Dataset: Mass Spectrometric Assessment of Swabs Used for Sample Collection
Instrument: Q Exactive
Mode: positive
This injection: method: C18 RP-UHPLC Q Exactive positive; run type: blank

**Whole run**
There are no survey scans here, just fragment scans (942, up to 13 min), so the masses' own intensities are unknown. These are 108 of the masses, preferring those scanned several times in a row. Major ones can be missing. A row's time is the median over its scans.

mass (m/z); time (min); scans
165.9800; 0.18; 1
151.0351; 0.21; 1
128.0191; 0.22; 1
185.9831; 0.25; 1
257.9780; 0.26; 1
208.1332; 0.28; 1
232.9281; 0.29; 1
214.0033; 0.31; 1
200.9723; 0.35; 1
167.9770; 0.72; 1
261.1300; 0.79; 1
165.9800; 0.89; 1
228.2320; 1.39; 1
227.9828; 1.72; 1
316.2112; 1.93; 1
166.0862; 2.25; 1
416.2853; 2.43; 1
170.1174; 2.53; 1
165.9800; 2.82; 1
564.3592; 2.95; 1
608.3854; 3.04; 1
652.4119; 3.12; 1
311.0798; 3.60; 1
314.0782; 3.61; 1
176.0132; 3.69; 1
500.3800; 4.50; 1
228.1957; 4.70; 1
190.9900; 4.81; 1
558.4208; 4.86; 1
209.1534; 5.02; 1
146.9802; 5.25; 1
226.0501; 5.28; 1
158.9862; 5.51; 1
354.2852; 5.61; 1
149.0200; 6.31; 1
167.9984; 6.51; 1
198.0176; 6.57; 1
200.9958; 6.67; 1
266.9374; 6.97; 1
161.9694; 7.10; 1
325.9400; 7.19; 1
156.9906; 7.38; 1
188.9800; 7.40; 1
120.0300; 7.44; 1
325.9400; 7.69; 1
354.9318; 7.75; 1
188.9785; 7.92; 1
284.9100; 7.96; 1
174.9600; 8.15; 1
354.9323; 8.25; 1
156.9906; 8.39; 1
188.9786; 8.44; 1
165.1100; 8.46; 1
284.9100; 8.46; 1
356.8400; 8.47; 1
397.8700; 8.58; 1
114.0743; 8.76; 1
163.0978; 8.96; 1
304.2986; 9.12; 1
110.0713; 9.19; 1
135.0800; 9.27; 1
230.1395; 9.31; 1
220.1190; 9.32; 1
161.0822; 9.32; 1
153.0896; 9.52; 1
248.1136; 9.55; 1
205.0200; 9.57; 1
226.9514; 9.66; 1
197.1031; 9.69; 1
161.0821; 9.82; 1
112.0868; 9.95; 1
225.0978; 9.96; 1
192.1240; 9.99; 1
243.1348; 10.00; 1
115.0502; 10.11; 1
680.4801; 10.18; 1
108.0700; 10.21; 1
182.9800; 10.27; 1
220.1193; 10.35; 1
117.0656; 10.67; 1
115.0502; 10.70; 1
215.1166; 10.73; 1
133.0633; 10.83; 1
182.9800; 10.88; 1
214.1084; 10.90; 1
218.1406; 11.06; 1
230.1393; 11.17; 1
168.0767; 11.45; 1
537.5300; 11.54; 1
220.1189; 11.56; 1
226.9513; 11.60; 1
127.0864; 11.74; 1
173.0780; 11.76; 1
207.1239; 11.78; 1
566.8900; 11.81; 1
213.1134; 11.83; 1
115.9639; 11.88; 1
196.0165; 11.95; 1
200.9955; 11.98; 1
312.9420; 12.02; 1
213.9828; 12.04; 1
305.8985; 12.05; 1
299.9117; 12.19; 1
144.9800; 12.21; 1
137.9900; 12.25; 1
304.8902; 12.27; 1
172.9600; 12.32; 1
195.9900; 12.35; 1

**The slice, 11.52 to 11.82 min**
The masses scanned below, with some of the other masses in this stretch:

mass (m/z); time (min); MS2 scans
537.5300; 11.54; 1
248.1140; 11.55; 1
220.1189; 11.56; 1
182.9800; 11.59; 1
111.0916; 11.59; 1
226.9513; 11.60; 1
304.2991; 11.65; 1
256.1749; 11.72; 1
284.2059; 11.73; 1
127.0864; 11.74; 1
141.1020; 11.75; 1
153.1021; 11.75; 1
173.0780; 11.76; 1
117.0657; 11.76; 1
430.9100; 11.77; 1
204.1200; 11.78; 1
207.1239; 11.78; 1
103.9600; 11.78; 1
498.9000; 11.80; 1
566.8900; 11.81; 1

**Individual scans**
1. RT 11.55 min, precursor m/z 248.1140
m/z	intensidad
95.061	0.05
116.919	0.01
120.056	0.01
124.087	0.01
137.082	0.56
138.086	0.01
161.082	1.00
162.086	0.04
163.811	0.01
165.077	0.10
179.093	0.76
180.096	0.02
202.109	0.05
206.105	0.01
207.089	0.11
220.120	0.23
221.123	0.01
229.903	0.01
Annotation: Tentative composition C11H14N5O2+. (p = 0.61).
Peak assignments:
  95.061: C5H7N2+
  137.082: C6H9N4+
  161.082: C8H9N4+
  165.077: C7H9N4O+
  179.093: C8H11N4O+
  202.109: C10H12N5+
  207.089: C9H11N4O2+
  220.120: C10H14N5O+

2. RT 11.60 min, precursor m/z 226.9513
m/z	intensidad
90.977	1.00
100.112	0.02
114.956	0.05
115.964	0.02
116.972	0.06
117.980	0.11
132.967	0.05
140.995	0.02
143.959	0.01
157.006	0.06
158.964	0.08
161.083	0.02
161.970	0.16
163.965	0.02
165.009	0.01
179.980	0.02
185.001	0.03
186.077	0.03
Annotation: Reads as salt cluster ion. (p = 0.80)

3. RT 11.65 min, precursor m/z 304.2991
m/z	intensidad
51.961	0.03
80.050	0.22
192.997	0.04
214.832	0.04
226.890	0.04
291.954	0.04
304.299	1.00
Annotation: Composition C21H38N+; not identified further. (p = 1.00). Class: Pyridines and derivatives.
Peak assignments:
  80.050: C5H6N+
  304.299: precursor

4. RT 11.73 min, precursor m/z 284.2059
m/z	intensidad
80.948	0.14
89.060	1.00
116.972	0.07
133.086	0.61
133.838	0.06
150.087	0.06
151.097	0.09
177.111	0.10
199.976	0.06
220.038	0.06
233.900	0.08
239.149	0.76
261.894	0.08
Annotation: Ion C12H30NO6+, likely [M+NH4]+ of C12H26O6; structure open. (p = 0.80). Class: Organooxygen compounds.
Structure candidates for C12H26O6 [M+NH4]+, most likely first:
  3,6,9,12,15-Pentaoxaheptadecan-1-ol, CCOCCOCCOCCOCCOCCO (28%)
  other (72%)
Peak assignments:
  89.060: C4H9O2+
  133.086: C6H13O3+
  151.097: C6H15O4+
  239.149: C10H23O6+

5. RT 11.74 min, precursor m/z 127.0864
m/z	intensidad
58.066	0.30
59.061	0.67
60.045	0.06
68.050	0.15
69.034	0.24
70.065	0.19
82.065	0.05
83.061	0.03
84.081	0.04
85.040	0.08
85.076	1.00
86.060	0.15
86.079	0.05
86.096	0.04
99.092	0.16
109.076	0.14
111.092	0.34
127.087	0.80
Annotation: Composition C6H11N2O+; not identified further. (p = 1.00).
Peak assignments:
  58.066: C3H8N+
  59.061: C2H7N2+
  60.045: C2H6NO+
  68.050: C4H6N+
  69.034: C4H5O+
  70.065: C4H8N+
  82.065: C5H8N+
  85.040: C3H5N2O+
  85.076: C4H9N2+
  86.060: C4H8NO+
  99.092: C5H11N2+
  109.076: C6H9N2+
  127.087: precursor

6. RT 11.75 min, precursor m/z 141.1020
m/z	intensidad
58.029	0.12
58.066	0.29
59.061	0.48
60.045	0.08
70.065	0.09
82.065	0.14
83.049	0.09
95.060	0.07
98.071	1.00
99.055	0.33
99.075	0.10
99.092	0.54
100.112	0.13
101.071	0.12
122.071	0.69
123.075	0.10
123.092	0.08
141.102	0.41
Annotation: Tentative composition C7H13N2O+. (p = 0.51).
Peak assignments:
  58.029: C2H4NO+
  58.066: C3H8N+
  59.061: C2H7N2+
  60.045: C2H6NO+
  70.065: C4H8N+
  82.065: C5H8N+
  83.049: C5H7O+
  95.060: C5H7N2+
  99.055: C4H7N2O+
  99.092: C5H11N2+
  101.071: C4H9N2O+
  123.092: C7H11N2+
  141.102: precursor

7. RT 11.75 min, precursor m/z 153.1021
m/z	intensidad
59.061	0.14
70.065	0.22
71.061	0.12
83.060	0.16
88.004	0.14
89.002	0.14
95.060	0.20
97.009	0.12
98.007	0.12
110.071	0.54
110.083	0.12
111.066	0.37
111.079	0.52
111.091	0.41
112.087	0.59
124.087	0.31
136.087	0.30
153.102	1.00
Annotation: Tentative composition C8H13N2O+. The call may need more than this one scan.

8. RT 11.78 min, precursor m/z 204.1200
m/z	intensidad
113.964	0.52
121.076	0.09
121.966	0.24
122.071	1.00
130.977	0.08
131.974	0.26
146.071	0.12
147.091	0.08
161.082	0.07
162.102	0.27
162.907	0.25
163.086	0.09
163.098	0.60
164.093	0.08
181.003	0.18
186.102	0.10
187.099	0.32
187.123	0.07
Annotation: Not annotated.

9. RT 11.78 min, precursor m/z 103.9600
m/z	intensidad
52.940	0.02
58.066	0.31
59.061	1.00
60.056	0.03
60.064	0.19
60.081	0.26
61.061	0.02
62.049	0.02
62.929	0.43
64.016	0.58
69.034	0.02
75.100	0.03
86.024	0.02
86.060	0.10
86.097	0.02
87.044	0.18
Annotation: Unassigned.

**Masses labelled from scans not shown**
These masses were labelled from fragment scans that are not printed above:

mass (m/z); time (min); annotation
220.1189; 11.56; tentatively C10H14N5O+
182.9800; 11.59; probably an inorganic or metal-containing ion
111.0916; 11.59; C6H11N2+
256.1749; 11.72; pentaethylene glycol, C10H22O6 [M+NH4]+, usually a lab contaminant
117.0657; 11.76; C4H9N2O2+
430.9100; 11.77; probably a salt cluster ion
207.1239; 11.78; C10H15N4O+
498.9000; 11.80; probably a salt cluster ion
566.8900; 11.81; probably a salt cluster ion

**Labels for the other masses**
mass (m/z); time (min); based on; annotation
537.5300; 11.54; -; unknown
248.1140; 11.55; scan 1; tentatively C11H14N5O2+
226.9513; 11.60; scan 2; probably a salt cluster ion
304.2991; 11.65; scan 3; C21H38N+
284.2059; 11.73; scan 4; probably C12H26O6 [M+NH4]+
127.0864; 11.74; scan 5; C6H11N2O+
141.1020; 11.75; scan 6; tentatively C7H13N2O+
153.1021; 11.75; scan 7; tentatively C8H13N2O+
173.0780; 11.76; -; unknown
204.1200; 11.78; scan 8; unknown
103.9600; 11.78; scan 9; unknown